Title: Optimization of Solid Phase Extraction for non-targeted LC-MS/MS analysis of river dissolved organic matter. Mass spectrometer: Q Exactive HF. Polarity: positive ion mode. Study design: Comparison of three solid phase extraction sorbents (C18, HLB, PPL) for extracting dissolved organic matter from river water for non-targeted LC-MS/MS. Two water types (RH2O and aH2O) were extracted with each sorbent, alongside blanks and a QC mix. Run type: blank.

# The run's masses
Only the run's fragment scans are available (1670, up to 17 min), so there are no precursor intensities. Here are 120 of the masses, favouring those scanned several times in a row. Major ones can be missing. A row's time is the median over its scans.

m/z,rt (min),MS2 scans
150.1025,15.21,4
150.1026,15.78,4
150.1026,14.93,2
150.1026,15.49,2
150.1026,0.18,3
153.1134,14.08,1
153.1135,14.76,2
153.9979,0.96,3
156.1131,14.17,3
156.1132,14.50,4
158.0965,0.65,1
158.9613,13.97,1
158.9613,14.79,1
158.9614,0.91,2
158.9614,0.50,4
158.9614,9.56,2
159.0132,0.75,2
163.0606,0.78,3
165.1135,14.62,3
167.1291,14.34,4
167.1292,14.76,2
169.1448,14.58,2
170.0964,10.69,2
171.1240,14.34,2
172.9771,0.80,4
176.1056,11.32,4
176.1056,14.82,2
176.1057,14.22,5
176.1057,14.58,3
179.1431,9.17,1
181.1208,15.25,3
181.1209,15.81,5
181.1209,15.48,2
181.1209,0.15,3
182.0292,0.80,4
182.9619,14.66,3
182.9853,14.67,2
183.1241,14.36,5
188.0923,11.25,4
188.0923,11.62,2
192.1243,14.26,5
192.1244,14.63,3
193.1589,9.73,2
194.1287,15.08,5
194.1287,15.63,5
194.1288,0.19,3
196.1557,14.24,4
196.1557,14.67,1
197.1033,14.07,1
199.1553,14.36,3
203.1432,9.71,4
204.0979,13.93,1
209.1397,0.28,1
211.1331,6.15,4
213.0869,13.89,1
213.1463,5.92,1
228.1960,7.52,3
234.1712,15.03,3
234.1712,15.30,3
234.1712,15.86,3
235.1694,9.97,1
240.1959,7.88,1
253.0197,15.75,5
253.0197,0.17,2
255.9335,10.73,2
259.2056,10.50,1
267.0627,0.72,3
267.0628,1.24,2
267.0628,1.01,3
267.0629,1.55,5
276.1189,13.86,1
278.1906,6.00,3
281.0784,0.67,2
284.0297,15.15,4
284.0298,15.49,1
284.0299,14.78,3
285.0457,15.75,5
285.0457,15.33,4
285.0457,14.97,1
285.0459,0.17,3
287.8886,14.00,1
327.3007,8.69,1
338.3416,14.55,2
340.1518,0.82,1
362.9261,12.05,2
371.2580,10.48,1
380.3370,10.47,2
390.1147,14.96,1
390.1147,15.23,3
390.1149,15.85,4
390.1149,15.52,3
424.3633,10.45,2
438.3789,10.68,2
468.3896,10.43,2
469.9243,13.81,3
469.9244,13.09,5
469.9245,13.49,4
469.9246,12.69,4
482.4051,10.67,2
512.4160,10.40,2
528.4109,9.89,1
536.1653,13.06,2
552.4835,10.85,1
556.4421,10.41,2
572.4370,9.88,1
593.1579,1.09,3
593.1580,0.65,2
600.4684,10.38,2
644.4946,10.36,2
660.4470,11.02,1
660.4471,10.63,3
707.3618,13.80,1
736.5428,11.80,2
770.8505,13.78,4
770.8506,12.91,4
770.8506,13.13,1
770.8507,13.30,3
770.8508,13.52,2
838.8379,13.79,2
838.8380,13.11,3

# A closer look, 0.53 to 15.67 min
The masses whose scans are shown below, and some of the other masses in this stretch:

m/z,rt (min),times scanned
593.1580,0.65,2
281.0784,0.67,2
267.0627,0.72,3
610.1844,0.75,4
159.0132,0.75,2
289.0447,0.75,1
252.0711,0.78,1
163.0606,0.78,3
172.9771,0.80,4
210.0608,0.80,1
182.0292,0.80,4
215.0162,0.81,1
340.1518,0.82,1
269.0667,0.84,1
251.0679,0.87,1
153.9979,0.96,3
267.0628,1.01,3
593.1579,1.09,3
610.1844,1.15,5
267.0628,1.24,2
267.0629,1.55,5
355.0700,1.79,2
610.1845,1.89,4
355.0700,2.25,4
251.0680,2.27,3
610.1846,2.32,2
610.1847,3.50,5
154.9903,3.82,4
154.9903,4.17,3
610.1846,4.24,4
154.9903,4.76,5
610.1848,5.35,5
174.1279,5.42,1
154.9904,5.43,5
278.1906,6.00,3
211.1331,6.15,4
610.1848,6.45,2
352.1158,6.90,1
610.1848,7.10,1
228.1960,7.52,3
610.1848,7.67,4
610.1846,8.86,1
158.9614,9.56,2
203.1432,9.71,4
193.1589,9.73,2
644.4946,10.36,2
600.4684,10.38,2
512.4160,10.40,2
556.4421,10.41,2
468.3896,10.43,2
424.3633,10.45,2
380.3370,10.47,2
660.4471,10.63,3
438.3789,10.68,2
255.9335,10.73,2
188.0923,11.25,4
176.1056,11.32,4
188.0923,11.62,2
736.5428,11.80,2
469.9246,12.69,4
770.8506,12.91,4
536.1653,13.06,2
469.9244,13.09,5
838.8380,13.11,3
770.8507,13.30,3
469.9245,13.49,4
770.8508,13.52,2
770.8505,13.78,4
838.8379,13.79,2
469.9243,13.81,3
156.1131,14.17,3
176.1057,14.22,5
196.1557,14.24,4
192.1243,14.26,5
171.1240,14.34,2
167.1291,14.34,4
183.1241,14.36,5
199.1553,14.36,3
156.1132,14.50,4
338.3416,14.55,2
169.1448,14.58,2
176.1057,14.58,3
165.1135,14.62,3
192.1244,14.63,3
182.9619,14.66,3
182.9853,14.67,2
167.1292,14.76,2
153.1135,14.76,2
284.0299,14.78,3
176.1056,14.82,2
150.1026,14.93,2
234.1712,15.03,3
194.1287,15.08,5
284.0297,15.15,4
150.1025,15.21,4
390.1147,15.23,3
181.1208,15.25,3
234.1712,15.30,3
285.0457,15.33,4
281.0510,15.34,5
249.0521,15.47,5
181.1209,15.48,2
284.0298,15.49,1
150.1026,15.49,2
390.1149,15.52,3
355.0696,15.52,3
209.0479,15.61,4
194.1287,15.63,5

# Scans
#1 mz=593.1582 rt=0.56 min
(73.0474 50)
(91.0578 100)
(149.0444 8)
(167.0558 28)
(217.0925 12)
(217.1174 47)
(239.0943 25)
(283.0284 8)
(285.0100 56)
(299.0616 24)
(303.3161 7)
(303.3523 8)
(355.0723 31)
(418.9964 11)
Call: Likely siloxane background ion.

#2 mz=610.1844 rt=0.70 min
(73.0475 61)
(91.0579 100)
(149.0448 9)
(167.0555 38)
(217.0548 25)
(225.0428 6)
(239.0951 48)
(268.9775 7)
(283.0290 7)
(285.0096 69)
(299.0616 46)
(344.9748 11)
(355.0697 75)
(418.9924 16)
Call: Likely siloxane background ion.

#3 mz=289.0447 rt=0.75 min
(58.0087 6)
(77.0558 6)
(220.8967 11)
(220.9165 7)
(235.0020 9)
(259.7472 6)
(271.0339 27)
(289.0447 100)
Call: Tentative composition C9H15NaO7P+. This ion alone may not settle the call.

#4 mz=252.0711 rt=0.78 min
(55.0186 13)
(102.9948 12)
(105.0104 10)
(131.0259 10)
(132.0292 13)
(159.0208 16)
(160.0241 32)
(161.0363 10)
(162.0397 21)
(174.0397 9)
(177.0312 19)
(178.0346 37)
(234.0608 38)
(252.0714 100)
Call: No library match. Formula: undetermined. Mass differences fit H2O to 234.0608.

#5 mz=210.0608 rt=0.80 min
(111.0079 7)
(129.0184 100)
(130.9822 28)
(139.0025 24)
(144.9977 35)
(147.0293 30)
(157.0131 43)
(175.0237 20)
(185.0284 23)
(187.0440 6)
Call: [M+NH4]+ of C6H8O7, probably Citric acid, O=C(O)CC(O)(CC(=O)O)C(=O)O.
Structure candidates for C6H8O7 [M+NH4]+, most likely first:
  Citric acid, O=C(O)CC(O)(CC(=O)O)C(=O)O (0.90)
  something else (0.10)
Peak assignments:
  m/z 111.0079 C5H3O3+
  m/z 129.0184 C5H5O4+
  m/z 147.0293 C5H7O5+ (CH5NO2 lost)
  m/z 157.0131 C6H5O5+ (2 H2O + NH3 lost)
  m/z 175.0237 C6H7O6+ (H2O + NH3 lost)

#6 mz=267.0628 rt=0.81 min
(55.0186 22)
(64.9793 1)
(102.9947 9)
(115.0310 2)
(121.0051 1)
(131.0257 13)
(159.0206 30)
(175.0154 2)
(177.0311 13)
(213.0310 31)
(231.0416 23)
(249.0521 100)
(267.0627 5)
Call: Tentatively 3-[bis(2-carboxyethyl)phosphoryl]propanoic acid, O=C(O)CCP(=O)(CCC(=O)O)CCC(=O)O (C9H15O7P, [M+H]+). Class: Carboxylic acids and derivatives.
Structure candidates for C9H15O7P [M+H]+, most likely first:
  3-[bis(2-carboxyethyl)phosphoryl]propanoic acid, O=C(O)CCP(=O)(CCC(=O)O)CCC(=O)O (0.55)
  something else (0.45)
Peak assignments:
  m/z 55.0186 C3H3O+
  m/z 159.0206 C6H8O3P+ (C3H8O4 lost)
  m/z 177.0311 C6H10O4P+ (C3H6O3 lost)
  m/z 213.0310 C9H10O4P+ (3 H2O lost)
  m/z 231.0416 C9H12O5P+ (2 H2O lost)
  m/z 249.0521 C9H14O6P+ (H2O lost)
  m/z 267.0627 precursor

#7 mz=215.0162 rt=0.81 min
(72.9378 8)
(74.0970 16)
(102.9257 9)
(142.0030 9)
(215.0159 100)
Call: Appears at about the same time as scan 5, and together they fit one molecule, C6H8O7, as [M+NH4]+ there and [M+Na]+ here. So this ion is probably C6H8NaO7+.

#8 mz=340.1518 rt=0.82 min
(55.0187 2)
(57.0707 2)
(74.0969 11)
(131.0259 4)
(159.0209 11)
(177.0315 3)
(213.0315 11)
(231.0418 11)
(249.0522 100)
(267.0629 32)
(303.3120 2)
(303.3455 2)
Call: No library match. Candidate ion formulas, none certain: C13H27NO7P+ 0.21. Low-mass fragments fit 74.0969 C4H12N+.

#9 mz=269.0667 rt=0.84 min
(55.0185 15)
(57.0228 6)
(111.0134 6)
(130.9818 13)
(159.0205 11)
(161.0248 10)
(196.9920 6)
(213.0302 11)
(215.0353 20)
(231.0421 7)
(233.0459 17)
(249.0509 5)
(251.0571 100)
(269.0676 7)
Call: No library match. Candidate ion formulas, none certain: C13H9N4O3+ 0.71. If right, neutral C13H8N4O3, [M+H]+. If C13H9N4O3+: fragments: 251.0571 C13H7N4O2+, 55.0185 C3H3O+. Mass differences fit H2O to 251.0571, 2 H2O to 233.0459, 3 H2O to 215.0353.

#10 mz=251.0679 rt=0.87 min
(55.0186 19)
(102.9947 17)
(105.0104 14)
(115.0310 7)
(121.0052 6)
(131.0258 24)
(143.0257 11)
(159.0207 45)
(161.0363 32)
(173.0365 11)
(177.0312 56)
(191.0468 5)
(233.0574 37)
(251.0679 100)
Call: Tentatively TCEP, O=C(O)CCP(CCC(=O)O)CCC(=O)O (C9H15O6P, [M+H]+). Class: Carboxylic acids and derivatives.
Structure candidates for C9H15O6P [M+H]+, most likely first:
  TCEP, O=C(O)CCP(CCC(=O)O)CCC(=O)O (0.60)
  C=C(CP(CCC(=O)O)CCC(=O)O)OO (0.05)
  something else (0.35)
Peak assignments:
  m/z 55.0186 C3H3O+ (C6H13O5P lost)
  m/z 121.0052 C3H6O3P+ (C6H10O3 lost)
  m/z 159.0207 C6H8O3P+ (C3H8O3 lost)
  m/z 161.0363 C6H10O3P+ (C3H6O3 lost)
  m/z 173.0365 C7H10O3P+ (C2H6O3 lost)
  m/z 177.0312 C6H10O4P+ (C3H6O2 lost)
  m/z 191.0468 C7H12O4P+ (C2H4O2 lost)
  m/z 233.0574 C9H14O5P+ (H2O lost)
  m/z 251.0679 precursor

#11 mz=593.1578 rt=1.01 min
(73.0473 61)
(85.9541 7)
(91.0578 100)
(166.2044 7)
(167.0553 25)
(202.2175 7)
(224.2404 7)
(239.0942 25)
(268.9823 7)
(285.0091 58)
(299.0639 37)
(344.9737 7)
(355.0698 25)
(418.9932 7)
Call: Likely siloxane background ion.

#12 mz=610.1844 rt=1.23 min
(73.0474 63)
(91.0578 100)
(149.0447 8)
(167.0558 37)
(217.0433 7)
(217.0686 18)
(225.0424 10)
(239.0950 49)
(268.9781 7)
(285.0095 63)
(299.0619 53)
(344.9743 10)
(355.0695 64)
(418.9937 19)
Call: Likely siloxane background ion.

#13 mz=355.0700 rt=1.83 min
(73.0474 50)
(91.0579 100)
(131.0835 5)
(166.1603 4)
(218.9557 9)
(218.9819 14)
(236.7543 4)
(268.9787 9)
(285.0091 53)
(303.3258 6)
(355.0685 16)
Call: Likely siloxane background ion.

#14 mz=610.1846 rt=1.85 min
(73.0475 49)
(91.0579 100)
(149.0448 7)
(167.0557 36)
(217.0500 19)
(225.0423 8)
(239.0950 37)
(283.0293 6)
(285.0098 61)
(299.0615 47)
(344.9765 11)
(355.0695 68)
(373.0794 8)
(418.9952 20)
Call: Likely siloxane background ion.

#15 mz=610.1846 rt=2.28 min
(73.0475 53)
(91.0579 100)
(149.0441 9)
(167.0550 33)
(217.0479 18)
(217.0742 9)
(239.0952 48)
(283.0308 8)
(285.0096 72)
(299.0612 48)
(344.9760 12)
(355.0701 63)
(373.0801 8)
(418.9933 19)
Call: Likely siloxane background ion.

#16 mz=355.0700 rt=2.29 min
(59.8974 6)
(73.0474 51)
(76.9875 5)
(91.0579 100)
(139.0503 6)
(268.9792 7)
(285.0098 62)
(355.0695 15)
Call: Likely siloxane background ion.

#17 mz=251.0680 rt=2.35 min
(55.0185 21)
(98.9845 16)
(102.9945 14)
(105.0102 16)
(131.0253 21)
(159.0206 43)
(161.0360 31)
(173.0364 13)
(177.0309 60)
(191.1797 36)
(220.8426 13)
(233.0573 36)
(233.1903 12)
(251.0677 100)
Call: Tentatively TCEP, O=C(O)CCP(CCC(=O)O)CCC(=O)O (C9H15O6P, [M+H]+).
Structure candidates for C9H15O6P [M+H]+, most likely first:
  TCEP, O=C(O)CCP(CCC(=O)O)CCC(=O)O (0.58)
  C=C(CP(CCC(=O)O)CCC(=O)O)OO (0.05)
  something else (0.37)
Peak assignments:
  m/z 55.0185 C3H3O+ (C6H13O5P lost)
  m/z 98.9845 H4O4P+ (C9H12O2 lost)
  m/z 159.0206 C6H8O3P+ (C3H8O3 lost)
  m/z 161.0360 C6H10O3P+ (C3H6O3 lost)
  m/z 173.0364 C7H10O3P+ (C2H6O3 lost)
  m/z 177.0309 C6H10O4P+ (C3H6O2 lost)
  m/z 233.0573 C9H14O5P+ (H2O lost)
  m/z 251.0677 precursor

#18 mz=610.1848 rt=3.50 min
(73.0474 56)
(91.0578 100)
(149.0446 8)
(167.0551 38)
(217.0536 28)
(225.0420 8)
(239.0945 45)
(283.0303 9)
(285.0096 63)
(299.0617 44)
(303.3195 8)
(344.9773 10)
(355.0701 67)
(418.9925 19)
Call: Likely siloxane background ion.

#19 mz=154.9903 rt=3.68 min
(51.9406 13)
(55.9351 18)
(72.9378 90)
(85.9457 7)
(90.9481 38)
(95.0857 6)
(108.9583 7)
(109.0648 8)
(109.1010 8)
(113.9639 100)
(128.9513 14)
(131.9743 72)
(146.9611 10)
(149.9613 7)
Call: Likely inorganic or metal-containing ion.

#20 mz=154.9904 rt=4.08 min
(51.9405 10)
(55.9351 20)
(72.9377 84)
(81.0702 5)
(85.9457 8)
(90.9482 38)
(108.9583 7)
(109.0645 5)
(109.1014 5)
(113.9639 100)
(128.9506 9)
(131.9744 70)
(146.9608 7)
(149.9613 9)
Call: Likely inorganic or metal-containing ion.

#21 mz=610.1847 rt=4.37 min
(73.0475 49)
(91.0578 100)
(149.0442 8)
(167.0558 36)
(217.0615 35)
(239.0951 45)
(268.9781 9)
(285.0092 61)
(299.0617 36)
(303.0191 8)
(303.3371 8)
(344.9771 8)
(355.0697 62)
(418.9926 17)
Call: Likely siloxane background ion.

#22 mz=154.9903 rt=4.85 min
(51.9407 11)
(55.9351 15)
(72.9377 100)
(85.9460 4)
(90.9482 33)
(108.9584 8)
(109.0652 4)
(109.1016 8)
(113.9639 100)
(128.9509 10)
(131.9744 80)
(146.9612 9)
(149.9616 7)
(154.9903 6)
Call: Likely inorganic or metal-containing ion.

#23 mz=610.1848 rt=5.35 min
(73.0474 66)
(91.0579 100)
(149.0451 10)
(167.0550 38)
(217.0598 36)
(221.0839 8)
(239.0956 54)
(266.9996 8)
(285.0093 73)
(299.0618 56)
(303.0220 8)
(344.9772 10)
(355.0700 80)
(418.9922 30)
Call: Likely siloxane background ion.

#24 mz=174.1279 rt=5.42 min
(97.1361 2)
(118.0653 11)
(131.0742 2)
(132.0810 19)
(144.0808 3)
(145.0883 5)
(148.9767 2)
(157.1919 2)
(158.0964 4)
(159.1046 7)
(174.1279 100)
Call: Likely 2,2,4-Trimethyl-1,2-dihydroquinoline, CC1=CC(C)(C)Nc2ccccc21 or a close isomer (C12H15N, [M+H]+). Class: Quinolines and derivatives.
Structure candidates for C12H15N [M+H]+, most likely first:
  2,2,4-Trimethyl-1,2-dihydroquinoline, CC1=CC(C)(C)Nc2ccccc21 (0.47)
  something else (0.53)
Peak assignments:
  m/z 118.0653 C8H8N+ (C4H8 lost)
  m/z 131.0742 C9H9N+•
  m/z 132.0810 C9H10N+ (C3H6 lost)
  m/z 144.0808 C10H10N+ (C2H6 lost)
  m/z 145.0883 C10H11N+•
  m/z 158.0964 C11H12N+ (CH4 lost)
  m/z 159.1046 C11H13N+•
  m/z 174.1279 precursor

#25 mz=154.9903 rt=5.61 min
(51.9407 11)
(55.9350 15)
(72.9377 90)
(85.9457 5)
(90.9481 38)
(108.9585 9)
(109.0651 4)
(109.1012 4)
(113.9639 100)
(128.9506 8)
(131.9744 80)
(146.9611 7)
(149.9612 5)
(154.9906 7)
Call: Likely inorganic or metal-containing ion.

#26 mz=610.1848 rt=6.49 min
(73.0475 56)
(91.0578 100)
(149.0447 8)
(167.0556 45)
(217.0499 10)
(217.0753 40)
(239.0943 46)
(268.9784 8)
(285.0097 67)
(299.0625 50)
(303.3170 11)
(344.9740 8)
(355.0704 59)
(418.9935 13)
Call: Likely siloxane background ion.

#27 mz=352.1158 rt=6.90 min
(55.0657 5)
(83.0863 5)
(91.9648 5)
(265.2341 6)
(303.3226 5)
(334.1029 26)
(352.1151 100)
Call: Ion formula C18H19NNaO5+; adduct and structure open. This ion alone may not settle the call.

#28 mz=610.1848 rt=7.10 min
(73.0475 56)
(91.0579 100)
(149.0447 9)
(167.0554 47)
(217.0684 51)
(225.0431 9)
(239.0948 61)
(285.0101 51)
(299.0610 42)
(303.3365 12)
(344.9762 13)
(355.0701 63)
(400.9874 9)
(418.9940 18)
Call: Likely siloxane background ion.

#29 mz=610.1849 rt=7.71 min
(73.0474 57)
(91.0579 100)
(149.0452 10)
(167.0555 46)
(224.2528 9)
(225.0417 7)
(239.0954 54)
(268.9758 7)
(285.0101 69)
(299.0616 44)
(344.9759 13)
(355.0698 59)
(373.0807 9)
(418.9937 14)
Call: Likely siloxane background ion.

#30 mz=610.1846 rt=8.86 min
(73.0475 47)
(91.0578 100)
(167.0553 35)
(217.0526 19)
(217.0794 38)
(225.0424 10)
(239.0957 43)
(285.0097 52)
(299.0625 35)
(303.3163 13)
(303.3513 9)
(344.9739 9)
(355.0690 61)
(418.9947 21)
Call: Likely siloxane background ion.

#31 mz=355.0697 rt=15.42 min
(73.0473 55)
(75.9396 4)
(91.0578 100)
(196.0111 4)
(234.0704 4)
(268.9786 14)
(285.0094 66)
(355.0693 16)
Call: Likely siloxane background ion.

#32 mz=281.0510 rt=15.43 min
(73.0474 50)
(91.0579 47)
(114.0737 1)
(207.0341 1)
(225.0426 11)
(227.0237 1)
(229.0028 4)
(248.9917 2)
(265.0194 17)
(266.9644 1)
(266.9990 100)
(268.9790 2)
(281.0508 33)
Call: Likely siloxane background ion.

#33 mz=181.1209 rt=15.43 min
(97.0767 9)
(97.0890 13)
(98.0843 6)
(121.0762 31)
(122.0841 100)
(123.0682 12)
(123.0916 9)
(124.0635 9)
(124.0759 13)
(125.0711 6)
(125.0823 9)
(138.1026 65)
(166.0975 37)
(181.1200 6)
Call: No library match. Formula: undetermined. Low-mass fragments fit 166.0975 C8H12N3O+, 138.1026 C7H12N3+, 125.0823 C5H9N4+, 125.0711 C6H9N2O+, 124.0759 C7H10NO+, 123.0916 C7H11N2+, 121.0762 C7H9N2+.

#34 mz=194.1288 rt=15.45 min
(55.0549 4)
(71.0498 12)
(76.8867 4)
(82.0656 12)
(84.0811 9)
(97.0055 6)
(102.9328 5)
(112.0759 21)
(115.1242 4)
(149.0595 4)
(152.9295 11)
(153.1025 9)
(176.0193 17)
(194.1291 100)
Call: Tentative composition C10H16N3O+. The call may need more than this one scan.
Peak assignments:
  m/z 55.0549 C4H7+ (C6H9N3O lost)
  m/z 71.0498 C4H7O+ (C6H9N3 lost)
  m/z 82.0656 C5H8N+ (C5H8N2O lost)
  m/z 84.0811 C5H10N+ (C5H6N2O lost)
  m/z 112.0759 C6H10NO+ (C4H6N2 lost)
  m/z 153.1025 C8H13N2O+ (C2H3N lost)
  m/z 194.1291 precursor

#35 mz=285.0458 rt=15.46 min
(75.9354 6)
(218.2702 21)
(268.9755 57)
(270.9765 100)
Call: Likely inorganic or metal-containing ion.

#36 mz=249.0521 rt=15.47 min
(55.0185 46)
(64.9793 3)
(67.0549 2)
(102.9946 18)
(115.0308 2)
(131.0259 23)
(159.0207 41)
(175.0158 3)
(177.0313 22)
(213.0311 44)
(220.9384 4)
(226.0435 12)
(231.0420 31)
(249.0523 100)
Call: Tentative composition C9H14O6P+.
Peak assignments:
  m/z 55.0185 C3H3O+ (C6H11O5P lost)
  m/z 159.0207 C6H8O3P+ (C3H6O3 lost)
  m/z 175.0158 C6H8O4P+ (C3H6O2 lost)
  m/z 177.0313 C6H10O4P+ (C3H4O2 lost)
  m/z 213.0311 C9H10O4P+ (2 H2O lost)
  m/z 231.0420 C9H12O5P+ (H2O lost)
  m/z 249.0523 precursor

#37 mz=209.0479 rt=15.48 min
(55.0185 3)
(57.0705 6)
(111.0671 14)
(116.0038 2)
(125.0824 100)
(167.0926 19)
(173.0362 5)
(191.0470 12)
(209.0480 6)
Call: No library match. Formula: undetermined. Low-mass fragments fit 111.0671 C4H7N4+, 57.0705 C4H9+.

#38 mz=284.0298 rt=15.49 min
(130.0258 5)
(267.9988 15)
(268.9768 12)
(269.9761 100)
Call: Likely inorganic or metal-containing ion.

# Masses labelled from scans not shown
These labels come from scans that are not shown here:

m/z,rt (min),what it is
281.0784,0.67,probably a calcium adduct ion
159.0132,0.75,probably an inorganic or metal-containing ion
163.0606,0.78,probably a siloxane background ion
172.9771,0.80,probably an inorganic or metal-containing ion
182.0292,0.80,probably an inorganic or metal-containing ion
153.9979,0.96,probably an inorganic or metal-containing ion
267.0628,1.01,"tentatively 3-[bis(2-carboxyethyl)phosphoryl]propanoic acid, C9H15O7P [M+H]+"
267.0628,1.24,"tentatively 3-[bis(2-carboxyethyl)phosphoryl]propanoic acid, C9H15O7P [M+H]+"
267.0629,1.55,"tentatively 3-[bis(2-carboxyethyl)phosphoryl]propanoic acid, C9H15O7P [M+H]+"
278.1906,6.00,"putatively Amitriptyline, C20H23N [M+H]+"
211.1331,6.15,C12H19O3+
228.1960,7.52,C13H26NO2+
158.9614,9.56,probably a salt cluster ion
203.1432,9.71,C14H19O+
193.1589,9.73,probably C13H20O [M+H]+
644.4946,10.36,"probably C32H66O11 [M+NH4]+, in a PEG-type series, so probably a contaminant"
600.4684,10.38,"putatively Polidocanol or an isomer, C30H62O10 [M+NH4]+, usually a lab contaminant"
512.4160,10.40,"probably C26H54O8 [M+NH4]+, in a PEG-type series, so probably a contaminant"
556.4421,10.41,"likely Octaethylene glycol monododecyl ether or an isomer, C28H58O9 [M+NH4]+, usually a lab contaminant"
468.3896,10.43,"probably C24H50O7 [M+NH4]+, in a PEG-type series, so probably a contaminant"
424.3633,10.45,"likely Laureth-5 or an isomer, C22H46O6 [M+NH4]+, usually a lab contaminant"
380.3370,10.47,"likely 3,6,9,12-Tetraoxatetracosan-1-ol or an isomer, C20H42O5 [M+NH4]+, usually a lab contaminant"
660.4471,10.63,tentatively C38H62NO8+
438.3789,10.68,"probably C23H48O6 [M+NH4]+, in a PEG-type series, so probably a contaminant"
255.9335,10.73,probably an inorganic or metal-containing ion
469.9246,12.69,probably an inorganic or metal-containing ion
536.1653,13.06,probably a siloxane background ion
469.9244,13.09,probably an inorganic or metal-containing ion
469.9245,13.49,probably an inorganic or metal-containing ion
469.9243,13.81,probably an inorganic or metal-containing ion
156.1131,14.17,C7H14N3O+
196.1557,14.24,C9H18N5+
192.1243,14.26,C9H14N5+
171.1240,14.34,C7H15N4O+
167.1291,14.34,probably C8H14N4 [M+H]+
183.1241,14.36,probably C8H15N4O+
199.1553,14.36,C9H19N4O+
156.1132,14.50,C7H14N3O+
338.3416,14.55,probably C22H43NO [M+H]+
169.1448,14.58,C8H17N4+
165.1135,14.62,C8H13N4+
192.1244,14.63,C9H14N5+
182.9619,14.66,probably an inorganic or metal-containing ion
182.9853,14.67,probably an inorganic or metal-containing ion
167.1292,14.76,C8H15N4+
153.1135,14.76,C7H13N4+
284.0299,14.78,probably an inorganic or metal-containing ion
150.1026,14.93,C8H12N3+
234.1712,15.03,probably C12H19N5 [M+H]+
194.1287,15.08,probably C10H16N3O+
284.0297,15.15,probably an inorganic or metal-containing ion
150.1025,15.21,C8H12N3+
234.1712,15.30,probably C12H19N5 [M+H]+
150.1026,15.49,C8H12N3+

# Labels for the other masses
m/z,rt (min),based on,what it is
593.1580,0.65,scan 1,probably a siloxane background ion
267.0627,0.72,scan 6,"tentatively 3-[bis(2-carboxyethyl)phosphoryl]propanoic acid, C9H15O7P [M+H]+"
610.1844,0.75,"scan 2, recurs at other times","probably a siloxane background ion (perhaps background, or a peak's tail)"
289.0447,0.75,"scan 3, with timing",probably [M+Na]+ of the molecule that gives 267.0627 (C9H15O7P)
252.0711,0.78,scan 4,not assigned
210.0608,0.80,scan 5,"likely Citric acid, C6H8O7 [M+NH4]+"
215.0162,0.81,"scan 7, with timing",probably [M+Na]+ of the molecule that gives 210.0608 (likely Citric acid)
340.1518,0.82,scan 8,not assigned
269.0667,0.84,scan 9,not assigned
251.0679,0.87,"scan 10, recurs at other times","tentatively TCEP, C9H15O6P [M+H]+, usually a lab contaminant (perhaps background, or a peak's tail)"
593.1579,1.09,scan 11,probably a siloxane background ion
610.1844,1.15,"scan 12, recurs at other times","probably a siloxane background ion (perhaps background, or a peak's tail)"
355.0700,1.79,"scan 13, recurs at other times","probably a siloxane background ion (perhaps background, or a peak's tail)"
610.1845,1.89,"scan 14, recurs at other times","probably a siloxane background ion (perhaps background, or a peak's tail)"
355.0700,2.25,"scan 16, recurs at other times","probably a siloxane background ion (perhaps background, or a peak's tail)"
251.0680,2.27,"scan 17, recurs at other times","tentatively TCEP, C9H15O6P [M+H]+, usually a lab contaminant (perhaps background, or a peak's tail)"
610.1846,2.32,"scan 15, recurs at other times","probably a siloxane background ion (perhaps background, or a peak's tail)"
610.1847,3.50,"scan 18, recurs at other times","probably a siloxane background ion (perhaps background, or a peak's tail)"
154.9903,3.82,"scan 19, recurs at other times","probably an inorganic or metal-containing ion (perhaps background, or a peak's tail)"
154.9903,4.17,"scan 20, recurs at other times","probably an inorganic or metal-containing ion (perhaps background, or a peak's tail)"
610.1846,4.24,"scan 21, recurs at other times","probably a siloxane background ion (perhaps background, or a peak's tail)"
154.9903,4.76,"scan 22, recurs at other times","probably an inorganic or metal-containing ion (perhaps background, or a peak's tail)"
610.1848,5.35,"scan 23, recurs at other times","probably a siloxane background ion (perhaps background, or a peak's tail)"
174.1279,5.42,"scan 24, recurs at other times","likely 2,2,4-Trimethyl-1,2-dihydroquinoline or an isomer, C12H15N [M+H]+, usually a lab contaminant (perhaps background, or a peak's tail)"
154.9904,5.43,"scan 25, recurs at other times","probably an inorganic or metal-containing ion (perhaps background, or a peak's tail)"
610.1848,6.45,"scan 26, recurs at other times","probably a siloxane background ion (perhaps background, or a peak's tail)"
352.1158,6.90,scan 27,probably C18H19NNaO5+
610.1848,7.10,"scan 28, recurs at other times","probably a siloxane background ion (perhaps background, or a peak's tail)"
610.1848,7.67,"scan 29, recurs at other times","probably a siloxane background ion (perhaps background, or a peak's tail)"
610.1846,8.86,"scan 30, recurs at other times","probably a siloxane background ion (perhaps background, or a peak's tail)"
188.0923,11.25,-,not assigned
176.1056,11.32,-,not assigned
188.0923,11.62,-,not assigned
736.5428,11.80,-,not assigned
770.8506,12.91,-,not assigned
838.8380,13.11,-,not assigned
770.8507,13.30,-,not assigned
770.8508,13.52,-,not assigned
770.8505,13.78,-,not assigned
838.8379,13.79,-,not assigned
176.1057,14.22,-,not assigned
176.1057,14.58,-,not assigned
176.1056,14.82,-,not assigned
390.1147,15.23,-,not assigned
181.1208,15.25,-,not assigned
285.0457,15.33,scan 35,probably an inorganic or metal-containing ion
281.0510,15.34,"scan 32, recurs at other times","probably a siloxane background ion (perhaps background, or a peak's tail)"
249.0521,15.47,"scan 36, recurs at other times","tentatively C9H14O6P+ (perhaps background, or a peak's tail)"
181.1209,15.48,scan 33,not assigned
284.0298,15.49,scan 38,probably an inorganic or metal-containing ion
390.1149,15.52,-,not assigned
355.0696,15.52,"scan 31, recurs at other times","probably a siloxane background ion (perhaps background, or a peak's tail)"
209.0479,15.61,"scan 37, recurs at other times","not assigned (perhaps background, or a peak's tail)"
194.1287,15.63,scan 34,tentatively C10H16N3O+

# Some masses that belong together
- At 0.72 min, 2 masses probably come from one molecule, tentatively 3-[bis(2-carboxyethyl)phosphoryl]propanoic acid (C9H15O7P): 267.0627 [M+H]+ and 289.0447 [M+Na]+.
- At 0.80 min, 2 masses probably come from one molecule, likely Citric acid (C6H8O7): 210.0608 [M+NH4]+ and 215.0162 [M+Na]+.